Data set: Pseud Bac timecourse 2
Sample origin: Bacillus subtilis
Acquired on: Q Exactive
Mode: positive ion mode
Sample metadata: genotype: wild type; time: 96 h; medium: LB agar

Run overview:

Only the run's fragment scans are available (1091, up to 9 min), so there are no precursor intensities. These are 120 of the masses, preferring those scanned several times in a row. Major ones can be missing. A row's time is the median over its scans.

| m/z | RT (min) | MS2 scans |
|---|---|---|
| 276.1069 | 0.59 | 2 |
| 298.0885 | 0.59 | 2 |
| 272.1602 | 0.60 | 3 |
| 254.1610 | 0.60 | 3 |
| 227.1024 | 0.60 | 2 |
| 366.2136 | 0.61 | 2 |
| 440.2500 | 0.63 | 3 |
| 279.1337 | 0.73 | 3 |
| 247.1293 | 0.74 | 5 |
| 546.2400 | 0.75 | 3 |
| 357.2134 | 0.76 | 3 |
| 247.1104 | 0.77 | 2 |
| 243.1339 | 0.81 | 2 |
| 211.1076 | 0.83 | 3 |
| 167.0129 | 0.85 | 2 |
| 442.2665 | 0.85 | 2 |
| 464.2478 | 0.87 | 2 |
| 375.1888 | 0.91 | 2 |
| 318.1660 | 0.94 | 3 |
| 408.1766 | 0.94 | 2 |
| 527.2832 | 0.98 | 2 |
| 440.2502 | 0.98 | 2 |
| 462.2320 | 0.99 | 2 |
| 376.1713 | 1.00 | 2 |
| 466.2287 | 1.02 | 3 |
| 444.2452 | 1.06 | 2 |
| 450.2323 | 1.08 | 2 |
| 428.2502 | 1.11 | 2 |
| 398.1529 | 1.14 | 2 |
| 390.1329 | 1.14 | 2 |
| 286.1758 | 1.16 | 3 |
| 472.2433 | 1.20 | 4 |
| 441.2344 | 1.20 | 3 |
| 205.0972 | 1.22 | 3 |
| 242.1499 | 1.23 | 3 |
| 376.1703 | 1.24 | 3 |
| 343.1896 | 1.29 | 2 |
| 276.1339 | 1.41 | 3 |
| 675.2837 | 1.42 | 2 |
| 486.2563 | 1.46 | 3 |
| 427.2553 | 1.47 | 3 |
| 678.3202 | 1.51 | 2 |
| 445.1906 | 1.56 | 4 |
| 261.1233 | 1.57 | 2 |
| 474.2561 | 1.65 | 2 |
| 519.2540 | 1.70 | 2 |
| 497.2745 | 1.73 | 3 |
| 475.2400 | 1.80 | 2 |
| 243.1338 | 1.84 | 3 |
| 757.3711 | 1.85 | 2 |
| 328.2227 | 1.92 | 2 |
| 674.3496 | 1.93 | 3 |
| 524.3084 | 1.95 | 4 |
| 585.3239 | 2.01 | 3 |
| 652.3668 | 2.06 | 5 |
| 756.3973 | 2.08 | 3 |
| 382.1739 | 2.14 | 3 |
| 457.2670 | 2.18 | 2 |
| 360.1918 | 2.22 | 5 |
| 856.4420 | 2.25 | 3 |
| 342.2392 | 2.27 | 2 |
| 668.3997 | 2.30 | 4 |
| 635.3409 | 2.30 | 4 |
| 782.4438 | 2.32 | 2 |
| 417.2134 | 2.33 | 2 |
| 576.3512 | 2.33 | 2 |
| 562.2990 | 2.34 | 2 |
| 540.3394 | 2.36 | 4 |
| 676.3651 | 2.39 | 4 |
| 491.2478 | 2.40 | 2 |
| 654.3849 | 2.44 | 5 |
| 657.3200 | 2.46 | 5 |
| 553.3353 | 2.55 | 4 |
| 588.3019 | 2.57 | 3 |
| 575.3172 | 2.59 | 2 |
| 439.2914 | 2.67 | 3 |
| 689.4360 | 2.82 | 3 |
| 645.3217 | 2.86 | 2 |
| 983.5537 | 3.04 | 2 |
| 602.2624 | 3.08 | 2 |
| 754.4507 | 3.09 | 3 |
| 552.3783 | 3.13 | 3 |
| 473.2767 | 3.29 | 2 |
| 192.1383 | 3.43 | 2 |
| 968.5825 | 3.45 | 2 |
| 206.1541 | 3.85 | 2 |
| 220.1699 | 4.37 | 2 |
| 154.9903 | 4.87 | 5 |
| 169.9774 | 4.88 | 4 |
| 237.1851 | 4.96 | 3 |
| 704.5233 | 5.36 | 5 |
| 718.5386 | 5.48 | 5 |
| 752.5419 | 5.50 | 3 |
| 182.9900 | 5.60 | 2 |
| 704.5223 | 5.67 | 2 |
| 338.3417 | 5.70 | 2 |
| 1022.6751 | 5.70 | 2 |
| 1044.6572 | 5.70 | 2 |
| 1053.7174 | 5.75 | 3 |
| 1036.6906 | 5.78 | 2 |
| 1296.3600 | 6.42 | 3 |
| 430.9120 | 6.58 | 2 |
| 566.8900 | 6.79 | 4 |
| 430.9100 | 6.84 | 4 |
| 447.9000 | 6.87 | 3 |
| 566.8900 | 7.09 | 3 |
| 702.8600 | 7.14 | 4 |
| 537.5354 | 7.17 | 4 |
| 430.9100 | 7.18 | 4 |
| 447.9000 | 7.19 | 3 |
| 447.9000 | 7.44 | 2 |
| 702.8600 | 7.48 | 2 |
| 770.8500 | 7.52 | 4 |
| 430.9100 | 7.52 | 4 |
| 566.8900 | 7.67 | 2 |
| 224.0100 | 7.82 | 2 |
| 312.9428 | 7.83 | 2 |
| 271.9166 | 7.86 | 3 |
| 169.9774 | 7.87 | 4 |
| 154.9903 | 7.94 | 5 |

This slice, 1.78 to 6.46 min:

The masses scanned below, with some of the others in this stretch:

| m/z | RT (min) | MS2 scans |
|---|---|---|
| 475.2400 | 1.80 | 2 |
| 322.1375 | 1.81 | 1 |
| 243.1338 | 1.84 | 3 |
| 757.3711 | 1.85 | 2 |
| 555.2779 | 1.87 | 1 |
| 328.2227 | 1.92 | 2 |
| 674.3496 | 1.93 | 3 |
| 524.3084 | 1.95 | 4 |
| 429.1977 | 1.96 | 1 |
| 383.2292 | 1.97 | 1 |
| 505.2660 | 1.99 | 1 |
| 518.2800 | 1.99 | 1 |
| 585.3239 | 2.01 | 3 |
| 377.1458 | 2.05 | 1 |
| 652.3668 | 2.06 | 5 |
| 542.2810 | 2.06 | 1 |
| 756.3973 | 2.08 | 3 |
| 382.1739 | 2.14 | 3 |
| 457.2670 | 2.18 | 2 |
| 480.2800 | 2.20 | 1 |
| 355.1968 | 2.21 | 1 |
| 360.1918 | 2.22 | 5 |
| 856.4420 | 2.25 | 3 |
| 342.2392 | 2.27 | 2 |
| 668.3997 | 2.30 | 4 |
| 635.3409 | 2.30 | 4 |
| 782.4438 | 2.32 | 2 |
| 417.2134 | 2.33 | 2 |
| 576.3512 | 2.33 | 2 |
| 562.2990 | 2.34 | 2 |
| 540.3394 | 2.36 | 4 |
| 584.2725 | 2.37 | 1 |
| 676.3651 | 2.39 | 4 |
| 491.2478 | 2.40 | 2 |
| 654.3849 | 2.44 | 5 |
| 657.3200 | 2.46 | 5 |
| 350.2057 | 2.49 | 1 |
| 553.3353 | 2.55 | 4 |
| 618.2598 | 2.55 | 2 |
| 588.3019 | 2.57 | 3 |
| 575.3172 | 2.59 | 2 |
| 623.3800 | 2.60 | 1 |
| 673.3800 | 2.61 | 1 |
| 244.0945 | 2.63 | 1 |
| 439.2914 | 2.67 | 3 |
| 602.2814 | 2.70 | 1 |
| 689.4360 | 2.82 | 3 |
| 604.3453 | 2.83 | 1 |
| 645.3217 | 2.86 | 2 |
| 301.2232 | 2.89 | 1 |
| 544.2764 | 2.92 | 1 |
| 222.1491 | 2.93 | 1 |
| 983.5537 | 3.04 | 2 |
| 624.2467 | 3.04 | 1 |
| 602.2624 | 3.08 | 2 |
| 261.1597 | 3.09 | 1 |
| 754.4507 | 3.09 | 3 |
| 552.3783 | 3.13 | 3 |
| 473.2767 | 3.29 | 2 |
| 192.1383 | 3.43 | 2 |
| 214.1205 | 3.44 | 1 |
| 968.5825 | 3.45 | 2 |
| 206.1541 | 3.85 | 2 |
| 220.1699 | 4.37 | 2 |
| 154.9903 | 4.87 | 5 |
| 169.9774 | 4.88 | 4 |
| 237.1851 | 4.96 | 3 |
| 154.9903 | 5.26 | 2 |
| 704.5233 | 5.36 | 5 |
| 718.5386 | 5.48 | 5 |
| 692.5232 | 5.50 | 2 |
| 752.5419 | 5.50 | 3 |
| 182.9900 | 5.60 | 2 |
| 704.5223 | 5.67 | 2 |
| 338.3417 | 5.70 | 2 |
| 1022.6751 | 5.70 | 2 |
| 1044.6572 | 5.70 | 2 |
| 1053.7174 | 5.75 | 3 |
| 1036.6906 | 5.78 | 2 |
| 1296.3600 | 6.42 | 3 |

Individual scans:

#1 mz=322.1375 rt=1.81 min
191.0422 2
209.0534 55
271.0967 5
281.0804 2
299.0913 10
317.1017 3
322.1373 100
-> Ion C13H21N3NaO5+, likely [M+Na]+ of C13H21N3O5; structure open.
Peak assignments:
322.1373 = C13H21N3NaO5+ precursor
209.0534 = C7H10N2NaO4+

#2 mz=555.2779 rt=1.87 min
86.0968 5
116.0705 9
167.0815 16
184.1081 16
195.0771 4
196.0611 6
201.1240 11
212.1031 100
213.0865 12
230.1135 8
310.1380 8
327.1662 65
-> Ion C24H39N6O9+, likely [M+H]+ of C24H38N6O9; structure open. Likely class: Polypeptides.
Peak assignments:
230.1135 = C9H16N3O4+
213.0865 = C9H13N2O4+
212.1031 = C9H14N3O3+
201.1240 = C9H17N2O3+
195.0771 = C9H11N2O3+
184.1081 = C8H14N3O2+
167.0815 = C8H11N2O2+
116.0705 = C5H10NO2+
86.0968 = C5H12N+
Ranked candidates for C24H38N6O9 [M+H]+:
0.07 CCC(C)C(NC(=O)C(N)CC(=O)O)C(=O)N1CCCC1C(=O)NC(CC(N)=O)C(=O)N1CCCC1C(=O)O (in silico)
0.03 CC(C)CC(NC(=O)C(N)CC(=O)O)C(=O)N1CCCC1C(=O)NC(CC(N)=O)C(=O)N1CCCC1C(=O)O (in silico)
0.90 none of these

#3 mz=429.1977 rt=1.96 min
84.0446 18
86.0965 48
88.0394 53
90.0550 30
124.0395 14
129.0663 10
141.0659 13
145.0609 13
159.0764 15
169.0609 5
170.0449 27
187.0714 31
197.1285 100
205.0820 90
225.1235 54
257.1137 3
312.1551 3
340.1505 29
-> Ion C18H29N4O8+, likely [M+H]+ of C18H28N4O8; structure open. Likely class: Polypeptides.
Peak assignments:
340.1505 = C15H22N3O6+ (C3H7NO2 lost)
225.1235 = C11H17N2O3+
205.0820 = C7H13N2O5+
197.1285 = C10H17N2O2+
187.0714 = C7H11N2O4+
170.0449 = C7H8NO4+
169.0609 = C7H9N2O3+
159.0764 = C6H11N2O3+
145.0609 = C5H9N2O3+
141.0659 = C6H9N2O2+
129.0663 = C5H9N2O2+
124.0395 = C6H6NO2+
90.0550 = C3H8NO2+
88.0394 = C3H6NO2+
86.0965 = C5H12N+
84.0446 = C4H6NO+

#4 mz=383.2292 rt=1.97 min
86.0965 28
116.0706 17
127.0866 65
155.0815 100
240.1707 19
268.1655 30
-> Ion C18H31N4O5+, likely [M+H]+ of C18H30N4O5; structure open. Likely class: Polypeptides.
Peak assignments:
268.1655 = C13H22N3O3+
240.1707 = C12H22N3O2+
155.0815 = C7H11N2O2+
127.0866 = C6H11N2O+
116.0706 = C5H10NO2+
86.0965 = C5H12N+
Ranked candidates for C18H30N4O5 [M+H]+:
0.18 CCC(C)C(NC(=O)C1CCCN1C(=O)CN)C(=O)N1CCCC1C(=O)O
0.08 CC(C)CC(NC(=O)C1CCCN1C(=O)CN)C(=O)N1CCCC1C(=O)O (in silico)
0.74 none of these

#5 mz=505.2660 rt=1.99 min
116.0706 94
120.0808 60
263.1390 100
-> The ion is C25H37N4O7+.
Peak assignments:
263.1390 = C14H19N2O3+
120.0808 = C8H10N+
116.0706 = C5H10NO2+

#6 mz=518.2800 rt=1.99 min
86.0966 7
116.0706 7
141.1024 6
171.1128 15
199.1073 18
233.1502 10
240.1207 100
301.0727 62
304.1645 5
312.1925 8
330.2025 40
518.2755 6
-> Fragments with one fitting formula: 171.1128 C8H15N2O2+, 141.1024 C7H13N2O+, 116.0706 C5H10NO2+, 86.0966 C5H12N+.

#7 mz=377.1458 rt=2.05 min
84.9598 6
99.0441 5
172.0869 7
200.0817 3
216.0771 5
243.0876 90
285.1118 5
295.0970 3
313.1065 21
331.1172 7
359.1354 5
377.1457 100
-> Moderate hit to Riboflavin, Cc1cc2nc3c(=O)[nH]c(=O)nc-3n(CC(O)C(O)C(O)CO)c2cc1C; C17H20N4O6 as [M+H]+. The formula is firmer than the structure. Belongs to Organoheterocyclic compounds > Pteridines and derivatives.
Peak assignments:
377.1457 = C17H21N4O6+ precursor
359.1354 = C17H19N4O5+ (H2O lost)
243.0876 = C12H11N4O2+
216.0771 = C11H10N3O2+
200.0817 = C11H10N3O+
172.0869 = C10H10N3+
99.0441 = C5H7O2+

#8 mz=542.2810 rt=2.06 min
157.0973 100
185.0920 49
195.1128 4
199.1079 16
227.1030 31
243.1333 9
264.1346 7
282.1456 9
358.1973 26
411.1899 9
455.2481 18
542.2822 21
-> Ion C24H40N5O9+, likely [M+H]+ of C24H39N5O9; structure open. Likely class: Polypeptides.
Peak assignments:
542.2822 = C24H40N5O9+ precursor
358.1973 = C16H28N3O6+
282.1456 = C13H20N3O4+
264.1346 = C13H18N3O3+
243.1333 = C11H19N2O4+
227.1030 = C10H15N2O4+
199.1079 = C9H15N2O3+
185.0920 = C8H13N2O3+
157.0973 = C7H13N2O2+
Ranked candidates for C24H39N5O9 [M+H]+:
0.12 CC(C)CC(NC(=O)C(CCC(=O)O)NC(=O)C1CCCN1C(=O)C1CCCN1C(=O)C(N)CO)C(=O)O (in silico)
0.08 CCC(C)C(NC(=O)C(CCC(=O)O)NC(=O)C1CCCN1C(=O)C1CCCN1C(=O)C(N)CO)C(=O)O (in silico)
0.80 none of these

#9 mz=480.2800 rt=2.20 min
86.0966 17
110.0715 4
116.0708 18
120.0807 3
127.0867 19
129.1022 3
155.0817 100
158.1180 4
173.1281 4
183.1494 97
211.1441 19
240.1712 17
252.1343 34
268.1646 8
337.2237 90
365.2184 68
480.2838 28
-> [M+H]+ of C23H37N5O6; a weak lead is CCC(C)C(NC(=O)C1CCCN1C(=O)CNC(=O)C1CCCN1)C(=O)N1CCCC1C(=O)O or something close to it.
Peak assignments:
480.2838 = C23H38N5O6+ precursor
365.2184 = C18H29N4O4+
337.2237 = C17H29N4O3+
252.1343 = C12H18N3O3+
240.1712 = C12H22N3O2+
211.1441 = C11H19N2O2+
183.1494 = C10H19N2O+
158.1180 = C8H16NO2+
155.0817 = C7H11N2O2+
127.0867 = C6H11N2O+
116.0708 = C5H10NO2+
86.0966 = C5H12N+

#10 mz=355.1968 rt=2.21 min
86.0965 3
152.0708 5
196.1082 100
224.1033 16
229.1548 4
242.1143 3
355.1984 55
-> Fragments with one fitting formula: 152.0708 C8H10NO2+. Formula candidates: C16H27N4O5+ 0.11.

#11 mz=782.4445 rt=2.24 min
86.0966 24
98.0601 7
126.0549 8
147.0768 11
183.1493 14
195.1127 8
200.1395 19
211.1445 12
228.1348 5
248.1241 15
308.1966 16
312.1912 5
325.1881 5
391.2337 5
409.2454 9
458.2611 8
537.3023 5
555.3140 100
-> Ion C35H60N9O11+, likely [M+H]+ of C35H59N9O11; structure open. Likely class: Polypeptides.
Peak assignments:
555.3140 = C25H43N6O8+
312.1912 = C15H26N3O4+
308.1966 = C16H26N3O3+
248.1241 = C9H18N3O5+
228.1348 = C10H18N3O3+
211.1445 = C11H19N2O2+
200.1395 = C9H18N3O2+
195.1127 = C10H15N2O2+
183.1493 = C10H19N2O+
147.0768 = C5H11N2O3+
126.0549 = C6H8NO2+
98.0601 = C5H8NO+
86.0966 = C5H12N+
Ranked candidates for C35H59N9O11 [M+H]+:
0.43 CCC(C)C(NC(=O)C(N)CC(N)=O)C(=O)N1CCCC1C(=O)N1CCCC1C(=O)NC(CC(C)C)C(=O)NC(C(=O)NC(CCC(N)=O)C(=O)O)C(C)O
0.57 none of these

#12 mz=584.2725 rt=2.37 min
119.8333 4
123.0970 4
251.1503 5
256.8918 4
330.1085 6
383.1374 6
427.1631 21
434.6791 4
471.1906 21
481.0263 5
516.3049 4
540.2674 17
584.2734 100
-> Ion C24H43N5NaO8S+, likely [M+Na]+ of C24H43N5O8S; structure open. This scan alone may not settle the call.
Peak assignments:
584.2734 = C24H43N5NaO8S+ precursor
471.1906 = C20H31N4O7S+
427.1631 = C16H28N4NaO6S+
251.1503 = C12H19N4O2+

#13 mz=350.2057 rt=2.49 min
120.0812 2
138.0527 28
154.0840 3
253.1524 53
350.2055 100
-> Ion C16H29N3NaO4+, likely [M+Na]+ of C16H29N3O4; structure open. Likely class: Carboxylic acids and derivatives.
Peak assignments:
350.2055 = C16H29N3NaO4+ precursor
253.1524 = C11H22N2NaO3+ (C5H7NO lost)
154.0840 = C6H13NNaO2+
138.0527 = C5H9NNaO2+
Ranked candidates for C16H29N3O4 [M+Na]+:
0.22 Val-Leu-Pro, CC(C)CC(NC(=O)C(N)C(C)C)C(=O)N1CCCC1C(=O)O
0.14 Val-Ile-Pro, CCC(C)C(NC(=O)C(N)C(C)C)C(=O)N1CCCC1C(=O)O
0.64 none of these

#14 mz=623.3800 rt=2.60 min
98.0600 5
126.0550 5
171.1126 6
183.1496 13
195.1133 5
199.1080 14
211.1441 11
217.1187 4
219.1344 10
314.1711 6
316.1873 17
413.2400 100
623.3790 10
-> Fragments with one fitting formula: 171.1126 C8H15N2O2+, 126.0550 C6H8NO2+, 98.0600 C5H8NO+. Formula candidates: C35H51N4O6+ 0.16.

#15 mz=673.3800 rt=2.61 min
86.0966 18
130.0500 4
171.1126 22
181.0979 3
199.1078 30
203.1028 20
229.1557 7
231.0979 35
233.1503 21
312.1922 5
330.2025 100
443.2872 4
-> Fragments with one fitting formula: 171.1126 C8H15N2O2+, 86.0966 C5H12N+. Possible markers: 86.0966 (leucine or isoleucine immonium).

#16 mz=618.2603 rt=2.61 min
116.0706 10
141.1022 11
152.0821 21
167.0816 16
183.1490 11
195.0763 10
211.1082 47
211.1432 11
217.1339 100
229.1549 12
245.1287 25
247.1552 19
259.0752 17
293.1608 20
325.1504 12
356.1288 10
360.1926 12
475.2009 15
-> Ion C29H40N5O8S+, likely [M+H]+ of C29H39N5O8S; structure open. Likely class: Polypeptides. This scan alone may not settle the call.
Peak assignments:
475.2009 = C23H31N4O5S+
360.1926 = C19H26N3O4+
325.1504 = C14H21N4O5+
293.1608 = C14H21N4O3+
247.1552 = C13H19N4O+
245.1287 = C14H17N2O2+
229.1549 = C11H21N2O3+
217.1339 = C13H17N2O+
211.1082 = C10H15N2O3+
195.0763 = C9H11N2O3+
183.1490 = C10H19N2O+
167.0816 = C8H11N2O2+
152.0821 = C7H10N3O+
141.1022 = C7H13N2O+
116.0706 = C5H10NO2+
Ranked candidates for C29H39N5O8S [M+H]+:
0.12 CS(=O)CCC(NC(=O)C1CCC(=O)N1)C(=O)N1CCCC1C(=O)NC(Cc1ccccc1)C(=O)N1CCCC1C(=O)O (in silico)
0.88 none of these

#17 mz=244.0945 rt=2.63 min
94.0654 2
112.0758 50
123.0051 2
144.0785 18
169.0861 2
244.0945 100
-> Ion C12H15NNaO3+, likely [M+Na]+ of C12H15NO3; structure open.
Peak assignments:
244.0945 = C12H15NNaO3+ precursor
169.0861 = C9H13O3+ (C3H2NNa lost)
144.0785 = C8H11NNa+
112.0758 = C6H10NO+
Ranked candidates for C12H15NO3 [M+Na]+:
0.48 O=C(O)CCC(=O)NCCc1ccccc1
0.04 4-(4-ethylanilino)-4-oxobutanoic acid, CCc1ccc(NC(=O)CCC(=O)O)cc1
0.03 4-(2,6-dimethylanilino)-4-oxobutanoic acid, Cc1cccc(C)c1NC(=O)CCC(=O)O
0.45 none of these

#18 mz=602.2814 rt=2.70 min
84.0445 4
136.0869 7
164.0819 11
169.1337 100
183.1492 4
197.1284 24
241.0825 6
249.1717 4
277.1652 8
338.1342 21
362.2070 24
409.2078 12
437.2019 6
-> Ion C29H40N5O9+, likely [M+H]+ of C29H39N5O9; structure open.
Peak assignments:
437.2019 = C20H29N4O7+
409.2078 = C19H29N4O6+
362.2070 = C19H28N3O4+
338.1342 = C15H20N3O6+
249.1717 = C13H21N4O+
241.0825 = C10H13N2O5+
197.1284 = C10H17N2O2+
183.1492 = C10H19N2O+
169.1337 = C9H17N2O+
164.0819 = C8H10N3O+
136.0869 = C7H10N3+
84.0445 = C4H6NO+
Ranked candidates for C29H39N5O9 [M+H]+:
0.20 CC(C)C(NC(=O)C1CCCN1C(=O)C(CCC(=O)O)NC(=O)C1CCC(=O)N1)C(=O)NC(Cc1ccccc1)C(=O)O (in silico)
0.80 none of these

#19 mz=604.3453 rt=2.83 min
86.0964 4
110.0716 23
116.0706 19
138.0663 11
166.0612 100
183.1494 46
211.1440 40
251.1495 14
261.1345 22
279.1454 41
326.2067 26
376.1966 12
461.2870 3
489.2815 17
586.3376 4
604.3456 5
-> Ion C29H46N7O7+, likely [M+H]+ of C29H45N7O7; structure open. Likely class: Polypeptides.
Peak assignments:
604.3456 = C29H46N7O7+ precursor
489.2815 = C24H37N6O5+
376.1966 = C15H28N4O7+•
326.2067 = C16H28N3O4+
279.1454 = C13H19N4O3+
261.1345 = C13H17N4O2+
211.1440 = C11H19N2O2+
183.1494 = C10H19N2O+
166.0612 = C7H8N3O2+
138.0663 = C6H8N3O+
116.0706 = C5H10NO2+
110.0716 = C5H8N3+
86.0964 = C5H12N+

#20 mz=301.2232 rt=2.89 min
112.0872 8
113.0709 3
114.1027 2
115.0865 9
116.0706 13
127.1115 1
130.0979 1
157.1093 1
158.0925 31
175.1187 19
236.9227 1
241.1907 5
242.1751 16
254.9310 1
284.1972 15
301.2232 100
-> Ion C14H29N4O3+, likely [M+H]+ of C14H28N4O3; structure open. Likely class: Carboxylic acids and derivatives.
Peak assignments:
301.2232 = C14H29N4O3+ precursor
284.1972 = C14H26N3O3+ (NH3 lost)
242.1751 = C13H24NO3+ (CH5N3 lost)
241.1907 = C13H25N2O2+ (CH4N2O lost)
175.1187 = C6H15N4O2+
158.0925 = C6H12N3O2+
157.1093 = C6H13N4O+
130.0979 = C5H12N3O+
127.1115 = C8H15O+
116.0706 = C5H10NO2+
115.0865 = C5H11N2O+
114.1027 = C5H12N3+
113.0709 = C5H9N2O+
112.0872 = C5H10N3+

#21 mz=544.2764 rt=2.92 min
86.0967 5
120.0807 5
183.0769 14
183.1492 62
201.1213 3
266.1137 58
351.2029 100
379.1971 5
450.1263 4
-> Ion C27H38N5O7+, likely [M+H]+ of C27H37N5O7; structure open.
Peak assignments:
379.1971 = C18H27N4O5+
351.2029 = C17H27N4O4+
266.1137 = C12H16N3O4+
183.1492 = C10H19N2O+
183.0769 = C8H11N2O3+
120.0807 = C8H10N+
86.0967 = C5H12N+
Ranked candidates for C27H37N5O7 [M+H]+:
0.21 CCC(C)C(NC(=O)C1CCCN1C(=O)CNC(=O)C1CCC(=O)N1)C(=O)NC(Cc1ccccc1)C(=O)O (in silico)
0.79 none of these

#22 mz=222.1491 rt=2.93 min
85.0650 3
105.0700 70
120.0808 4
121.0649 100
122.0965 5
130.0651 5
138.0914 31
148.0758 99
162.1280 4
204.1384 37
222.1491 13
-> The ion is C13H20NO2+. Likely class: Phenols. This scan alone may not settle the call.
Peak assignments:
222.1491 = C13H20NO2+ precursor
204.1384 = C13H18NO+ (H2O lost)
162.1280 = C11H16N+ (C2H4O2 lost)
148.0758 = C9H10NO+ (C4H10O lost)
138.0914 = C8H12NO+ (C5H8O lost)
122.0965 = C8H12N+
121.0649 = C8H9O+
105.0700 = C8H9+

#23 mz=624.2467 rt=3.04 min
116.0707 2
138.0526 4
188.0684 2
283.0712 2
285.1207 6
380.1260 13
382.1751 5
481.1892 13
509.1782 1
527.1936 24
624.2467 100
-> Ion C29H39N5NaO7S+, likely [M+Na]+ of C29H39N5O7S; structure open.
Peak assignments:
624.2467 = C29H39N5NaO7S+ precursor
527.1936 = C24H32N4NaO6S+ (C5H7NO lost)
285.1207 = C14H18N2NaO3+
188.0684 = C9H11NNaO2+
138.0526 = C5H9NNaO2+
116.0707 = C5H10NO2+
Ranked candidates for C29H39N5O7S [M+Na]+:
0.18 CSCCC(NC(=O)C1CCC(=O)N1)C(=O)N1CCCC1C(=O)NC(Cc1ccccc1)C(=O)N1CCCC1C(=O)O (in silico)
0.82 none of these

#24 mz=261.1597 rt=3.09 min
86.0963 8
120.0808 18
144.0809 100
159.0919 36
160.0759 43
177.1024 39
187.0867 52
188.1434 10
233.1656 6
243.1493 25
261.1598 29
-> The ion is C15H21N2O2+.
Peak assignments:
261.1598 = C15H21N2O2+ precursor
243.1493 = C15H19N2O+ (H2O lost)
233.1656 = C14H21N2O+ (CO lost)
188.1434 = C13H18N+ (C2H3NO2 lost)
187.0867 = C11H11N2O+ (C4H10O lost)
177.1024 = C10H13N2O+ (C5H8O lost)
160.0759 = C10H10NO+
159.0919 = C10H11N2+
144.0809 = C10H10N+
120.0808 = C8H10N+
86.0963 = C5H12N+

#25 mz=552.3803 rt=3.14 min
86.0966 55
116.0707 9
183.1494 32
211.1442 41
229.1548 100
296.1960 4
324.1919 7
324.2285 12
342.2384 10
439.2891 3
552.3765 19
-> Fragments with one fitting formula: 116.0707 C5H10NO2+, 86.0966 C5H12N+. Possible markers: 86.0966 (leucine or isoleucine immonium). Formula candidates: C33H50N3O4+ 0.19.

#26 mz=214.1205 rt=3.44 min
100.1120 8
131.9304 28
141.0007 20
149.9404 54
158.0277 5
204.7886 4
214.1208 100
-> The ion is C12H17NNaO+. Another ion of the same compound would help confirm this. Some main peaks are unassigned, so the spectrum may be mixed.

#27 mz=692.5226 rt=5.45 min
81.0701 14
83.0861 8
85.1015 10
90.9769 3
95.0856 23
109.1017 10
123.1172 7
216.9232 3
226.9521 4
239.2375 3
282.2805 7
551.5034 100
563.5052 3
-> [M+H]+ of PE 32:0, C37H74NO8P (rule-based lipid annotation).
Peak assignments:
551.5034 = C35H67O4+
123.1172 = C9H15+
109.1017 = C8H13+
95.0856 = C7H11+
85.1015 = C6H13+
83.0861 = C6H11+
81.0701 = C6H9+

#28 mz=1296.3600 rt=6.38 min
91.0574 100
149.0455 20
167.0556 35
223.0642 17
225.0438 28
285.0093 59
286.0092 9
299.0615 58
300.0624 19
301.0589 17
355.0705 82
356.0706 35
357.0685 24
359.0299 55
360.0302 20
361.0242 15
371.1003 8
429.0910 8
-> Likely siloxane background ion.

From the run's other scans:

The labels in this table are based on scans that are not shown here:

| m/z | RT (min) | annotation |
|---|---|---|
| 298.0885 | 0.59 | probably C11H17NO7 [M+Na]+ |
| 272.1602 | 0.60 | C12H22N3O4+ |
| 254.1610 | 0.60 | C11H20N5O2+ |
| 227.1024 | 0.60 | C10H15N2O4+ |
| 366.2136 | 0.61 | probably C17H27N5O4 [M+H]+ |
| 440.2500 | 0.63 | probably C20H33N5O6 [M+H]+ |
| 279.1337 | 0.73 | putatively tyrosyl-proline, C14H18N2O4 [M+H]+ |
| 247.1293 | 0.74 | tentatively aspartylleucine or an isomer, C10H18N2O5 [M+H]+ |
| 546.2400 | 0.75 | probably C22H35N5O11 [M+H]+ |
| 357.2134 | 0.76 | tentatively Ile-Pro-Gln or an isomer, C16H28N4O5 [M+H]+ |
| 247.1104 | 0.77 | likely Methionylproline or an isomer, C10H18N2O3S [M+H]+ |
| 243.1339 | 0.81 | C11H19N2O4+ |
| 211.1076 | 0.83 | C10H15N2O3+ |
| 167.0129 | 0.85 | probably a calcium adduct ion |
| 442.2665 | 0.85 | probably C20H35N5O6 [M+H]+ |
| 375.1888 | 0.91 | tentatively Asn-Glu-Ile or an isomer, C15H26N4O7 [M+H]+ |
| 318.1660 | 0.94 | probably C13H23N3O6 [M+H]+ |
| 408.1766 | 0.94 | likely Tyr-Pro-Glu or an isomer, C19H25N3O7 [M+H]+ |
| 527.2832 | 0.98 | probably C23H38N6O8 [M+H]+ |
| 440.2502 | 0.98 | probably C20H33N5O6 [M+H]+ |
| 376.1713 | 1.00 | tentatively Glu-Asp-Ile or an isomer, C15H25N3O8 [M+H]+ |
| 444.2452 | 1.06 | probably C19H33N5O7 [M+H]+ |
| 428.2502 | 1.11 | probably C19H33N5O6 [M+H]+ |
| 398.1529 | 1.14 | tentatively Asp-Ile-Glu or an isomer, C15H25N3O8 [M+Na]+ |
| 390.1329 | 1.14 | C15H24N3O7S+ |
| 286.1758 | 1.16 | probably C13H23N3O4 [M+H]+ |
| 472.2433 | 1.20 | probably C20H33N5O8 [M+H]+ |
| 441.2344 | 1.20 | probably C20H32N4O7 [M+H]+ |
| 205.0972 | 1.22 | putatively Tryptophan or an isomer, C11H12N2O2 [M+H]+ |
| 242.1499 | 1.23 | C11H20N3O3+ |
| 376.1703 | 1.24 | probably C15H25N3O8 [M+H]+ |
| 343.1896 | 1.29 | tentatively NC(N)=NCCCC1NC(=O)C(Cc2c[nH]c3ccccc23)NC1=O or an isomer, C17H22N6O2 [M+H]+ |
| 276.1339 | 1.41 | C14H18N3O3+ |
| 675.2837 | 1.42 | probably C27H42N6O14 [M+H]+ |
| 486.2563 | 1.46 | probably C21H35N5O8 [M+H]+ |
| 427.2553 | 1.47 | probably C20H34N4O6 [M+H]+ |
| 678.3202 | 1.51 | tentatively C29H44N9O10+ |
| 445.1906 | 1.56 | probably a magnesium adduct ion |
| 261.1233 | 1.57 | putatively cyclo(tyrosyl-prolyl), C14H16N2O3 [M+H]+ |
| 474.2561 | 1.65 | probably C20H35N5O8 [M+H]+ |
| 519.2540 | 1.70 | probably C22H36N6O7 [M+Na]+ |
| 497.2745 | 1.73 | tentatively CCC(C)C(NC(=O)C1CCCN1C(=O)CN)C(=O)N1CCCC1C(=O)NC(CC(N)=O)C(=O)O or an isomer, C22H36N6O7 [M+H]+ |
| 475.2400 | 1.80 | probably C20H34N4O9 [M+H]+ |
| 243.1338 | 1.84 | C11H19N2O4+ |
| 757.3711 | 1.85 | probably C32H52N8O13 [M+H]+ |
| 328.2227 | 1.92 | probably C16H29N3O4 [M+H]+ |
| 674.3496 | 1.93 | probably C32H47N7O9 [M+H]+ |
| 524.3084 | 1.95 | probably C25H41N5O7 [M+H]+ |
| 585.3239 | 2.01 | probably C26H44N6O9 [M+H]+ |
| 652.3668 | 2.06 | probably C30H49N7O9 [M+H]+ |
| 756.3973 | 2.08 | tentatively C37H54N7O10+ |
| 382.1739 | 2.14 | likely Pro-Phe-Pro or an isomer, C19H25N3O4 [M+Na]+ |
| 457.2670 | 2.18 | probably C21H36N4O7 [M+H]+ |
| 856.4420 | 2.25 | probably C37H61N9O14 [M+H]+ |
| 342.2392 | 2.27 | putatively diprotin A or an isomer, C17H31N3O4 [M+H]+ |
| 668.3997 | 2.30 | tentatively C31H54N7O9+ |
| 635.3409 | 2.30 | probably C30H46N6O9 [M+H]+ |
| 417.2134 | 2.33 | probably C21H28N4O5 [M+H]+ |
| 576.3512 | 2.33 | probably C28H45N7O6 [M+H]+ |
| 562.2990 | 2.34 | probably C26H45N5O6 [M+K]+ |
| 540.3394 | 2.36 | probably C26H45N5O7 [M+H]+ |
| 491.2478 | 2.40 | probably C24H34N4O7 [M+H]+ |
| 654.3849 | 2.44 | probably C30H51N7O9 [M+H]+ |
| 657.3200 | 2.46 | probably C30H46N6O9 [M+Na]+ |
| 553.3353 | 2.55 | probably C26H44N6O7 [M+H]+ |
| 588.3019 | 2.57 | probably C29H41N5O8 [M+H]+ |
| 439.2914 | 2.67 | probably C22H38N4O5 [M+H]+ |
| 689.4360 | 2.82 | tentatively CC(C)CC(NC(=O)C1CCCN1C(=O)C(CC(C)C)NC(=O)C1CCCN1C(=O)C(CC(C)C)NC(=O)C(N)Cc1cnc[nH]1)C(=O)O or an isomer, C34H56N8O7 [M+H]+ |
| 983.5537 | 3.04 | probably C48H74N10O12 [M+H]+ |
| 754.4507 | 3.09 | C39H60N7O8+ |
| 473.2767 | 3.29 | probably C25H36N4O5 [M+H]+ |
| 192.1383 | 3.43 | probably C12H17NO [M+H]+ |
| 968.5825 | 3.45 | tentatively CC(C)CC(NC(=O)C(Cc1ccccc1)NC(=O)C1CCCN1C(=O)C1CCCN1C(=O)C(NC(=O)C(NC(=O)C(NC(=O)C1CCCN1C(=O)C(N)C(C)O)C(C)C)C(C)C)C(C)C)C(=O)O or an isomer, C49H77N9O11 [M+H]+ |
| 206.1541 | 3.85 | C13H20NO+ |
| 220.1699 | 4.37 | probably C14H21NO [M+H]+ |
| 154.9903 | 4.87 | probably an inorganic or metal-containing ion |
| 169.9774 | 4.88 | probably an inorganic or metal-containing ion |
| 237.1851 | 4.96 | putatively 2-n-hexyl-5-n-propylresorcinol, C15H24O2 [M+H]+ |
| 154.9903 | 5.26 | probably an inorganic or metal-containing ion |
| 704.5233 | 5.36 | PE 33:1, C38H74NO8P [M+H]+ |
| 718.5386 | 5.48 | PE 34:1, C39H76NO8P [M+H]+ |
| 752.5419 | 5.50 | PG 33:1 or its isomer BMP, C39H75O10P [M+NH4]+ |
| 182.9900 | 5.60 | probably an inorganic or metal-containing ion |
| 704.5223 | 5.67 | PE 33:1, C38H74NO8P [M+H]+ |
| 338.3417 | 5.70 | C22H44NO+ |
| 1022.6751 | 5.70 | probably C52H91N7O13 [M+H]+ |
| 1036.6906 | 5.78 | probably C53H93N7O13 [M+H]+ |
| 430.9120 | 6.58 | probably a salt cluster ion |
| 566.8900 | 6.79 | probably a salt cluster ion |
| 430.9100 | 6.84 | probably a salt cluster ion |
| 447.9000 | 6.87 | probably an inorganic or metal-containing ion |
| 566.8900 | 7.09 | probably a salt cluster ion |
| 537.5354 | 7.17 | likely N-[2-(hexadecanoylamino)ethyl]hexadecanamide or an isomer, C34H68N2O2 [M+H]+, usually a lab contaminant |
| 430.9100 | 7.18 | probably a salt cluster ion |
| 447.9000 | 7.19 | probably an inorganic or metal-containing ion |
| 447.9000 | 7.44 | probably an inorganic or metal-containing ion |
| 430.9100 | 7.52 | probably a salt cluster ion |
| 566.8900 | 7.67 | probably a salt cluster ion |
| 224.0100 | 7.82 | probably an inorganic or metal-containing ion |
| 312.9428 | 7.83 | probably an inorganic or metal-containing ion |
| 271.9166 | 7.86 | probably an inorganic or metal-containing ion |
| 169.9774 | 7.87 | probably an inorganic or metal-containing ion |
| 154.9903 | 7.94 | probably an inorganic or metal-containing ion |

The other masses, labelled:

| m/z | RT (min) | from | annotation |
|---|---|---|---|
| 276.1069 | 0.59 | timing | probably [M+H]+ of the molecule that gives 298.0885 (C11H17NO7) |
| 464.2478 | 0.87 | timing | probably [M+Na]+ of the molecule that gives 442.2665 (C20H35N5O6) |
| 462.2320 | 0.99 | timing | probably [M+Na]+ of the molecule that gives 440.2502 (C20H33N5O6) |
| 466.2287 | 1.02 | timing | probably [M+Na]+ of the molecule that gives 444.2452 (C19H33N5O7) |
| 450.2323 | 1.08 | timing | probably [M+Na]+ of the molecule that gives 428.2502 (C19H33N5O6) |
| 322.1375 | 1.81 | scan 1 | probably C13H21N3O5 [M+Na]+ |
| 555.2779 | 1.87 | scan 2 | probably C24H38N6O9 [M+H]+ |
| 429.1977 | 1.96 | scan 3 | probably C18H28N4O8 [M+H]+ |
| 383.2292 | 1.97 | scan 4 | probably C18H30N4O5 [M+H]+ |
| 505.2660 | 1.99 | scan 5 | C25H37N4O7+ |
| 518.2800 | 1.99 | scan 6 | no label |
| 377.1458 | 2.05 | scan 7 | tentatively Riboflavin or an isomer, C17H20N4O6 [M+H]+ |
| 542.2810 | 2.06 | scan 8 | probably C24H39N5O9 [M+H]+ |
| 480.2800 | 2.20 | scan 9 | tentatively CCC(C)C(NC(=O)C1CCCN1C(=O)CNC(=O)C1CCCN1)C(=O)N1CCCC1C(=O)O or an isomer, C23H37N5O6 [M+H]+ |
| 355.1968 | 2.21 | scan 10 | no label |
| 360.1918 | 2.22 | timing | probably [M+H]+ of the molecule that gives 382.1739 (likely Pro-Phe-Pro or an isomer) |
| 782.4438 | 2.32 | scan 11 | probably C35H59N9O11 [M+H]+ |
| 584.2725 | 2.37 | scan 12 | probably C24H43N5O8S [M+Na]+ |
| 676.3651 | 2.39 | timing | probably [M+Na]+ of the molecule that gives 654.3849 (C30H51N7O9) |
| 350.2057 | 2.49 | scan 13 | probably C16H29N3O4 [M+Na]+ |
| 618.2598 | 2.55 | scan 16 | probably C29H39N5O8S [M+H]+ |
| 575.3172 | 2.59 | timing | probably [M+Na]+ of the molecule that gives 553.3353 (C26H44N6O7) |
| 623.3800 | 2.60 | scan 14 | no label |
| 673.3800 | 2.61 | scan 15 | no label |
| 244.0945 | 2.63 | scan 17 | probably C12H15NO3 [M+Na]+ |
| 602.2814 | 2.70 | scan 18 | probably C29H39N5O9 [M+H]+ |
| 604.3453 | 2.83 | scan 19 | probably C29H45N7O7 [M+H]+ |
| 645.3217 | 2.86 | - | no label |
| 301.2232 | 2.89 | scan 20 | probably C14H28N4O3 [M+H]+ |
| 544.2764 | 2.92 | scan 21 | probably C27H37N5O7 [M+H]+ |
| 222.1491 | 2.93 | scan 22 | probably C13H20NO2+ |
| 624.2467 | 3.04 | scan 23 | probably C29H39N5O7S [M+Na]+ |
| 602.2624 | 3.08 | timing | probably [M+H]+ of the molecule that gives 624.2467 (C29H39N5O7S) |
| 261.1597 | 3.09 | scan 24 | C15H21N2O2+ |
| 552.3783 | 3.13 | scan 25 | no label |
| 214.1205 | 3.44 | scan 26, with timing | probably [M+Na]+ of the molecule that gives 192.1383 (C12H17NO) |
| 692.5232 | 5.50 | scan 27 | PE 32:0, C37H74NO8P [M+H]+ |
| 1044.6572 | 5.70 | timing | probably [M+Na]+ of the molecule that gives 1022.6751 (C52H91N7O13) |
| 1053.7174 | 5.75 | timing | probably [M+NH4]+ of the molecule that gives 1036.6906 (C53H93N7O13) |
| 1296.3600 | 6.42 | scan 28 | probably a siloxane background ion |
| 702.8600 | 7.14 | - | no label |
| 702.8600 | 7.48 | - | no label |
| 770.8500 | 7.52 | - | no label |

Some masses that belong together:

- At 0.59 min, 2 masses probably come from one molecule, C11H17NO7: 298.0885 [M+Na]+ and 276.1069 [M+H]+.
- At 0.85 min, 2 masses probably come from one molecule, C20H35N5O6: 442.2665 [M+H]+ and 464.2478 [M+Na]+.
- At 0.98 min, 2 masses probably come from one molecule, C20H33N5O6: 440.2502 [M+H]+ and 462.2320 [M+Na]+.
- At 1.06 min, 2 masses probably come from one molecule, C19H33N5O7: 444.2452 [M+H]+ and 466.2287 [M+Na]+.
- At 1.11 min, 2 masses probably come from one molecule, C19H33N5O6: 428.2502 [M+H]+ and 450.2323 [M+Na]+.
- At 2.14 min, 2 masses probably come from one molecule, likely Pro-Phe-Pro or an isomer (C19H25N3O4): 382.1739 [M+Na]+ and 360.1918 [M+H]+.
- At 2.44 min, 2 masses probably come from one molecule, C30H51N7O9: 654.3849 [M+H]+ and 676.3651 [M+Na]+.
- At 2.55 min, 2 masses probably come from one molecule, C26H44N6O7: 553.3353 [M+H]+ and 575.3172 [M+Na]+.
- At 3.04 min, 2 masses probably come from one molecule, C29H39N5O7S: 624.2467 [M+Na]+ and 602.2624 [M+H]+.
- At 3.43 min, 2 masses probably come from one molecule, C12H17NO: 192.1383 [M+H]+ and 214.1205 [M+Na]+.
- At 5.70 min, 2 masses probably come from one molecule, C52H91N7O13: 1022.6751 [M+H]+ and 1044.6572 [M+Na]+.
- At 5.78 min, 2 masses probably come from one molecule, C53H93N7O13: 1036.6906 [M+H]+ and 1053.7174 [M+NH4]+.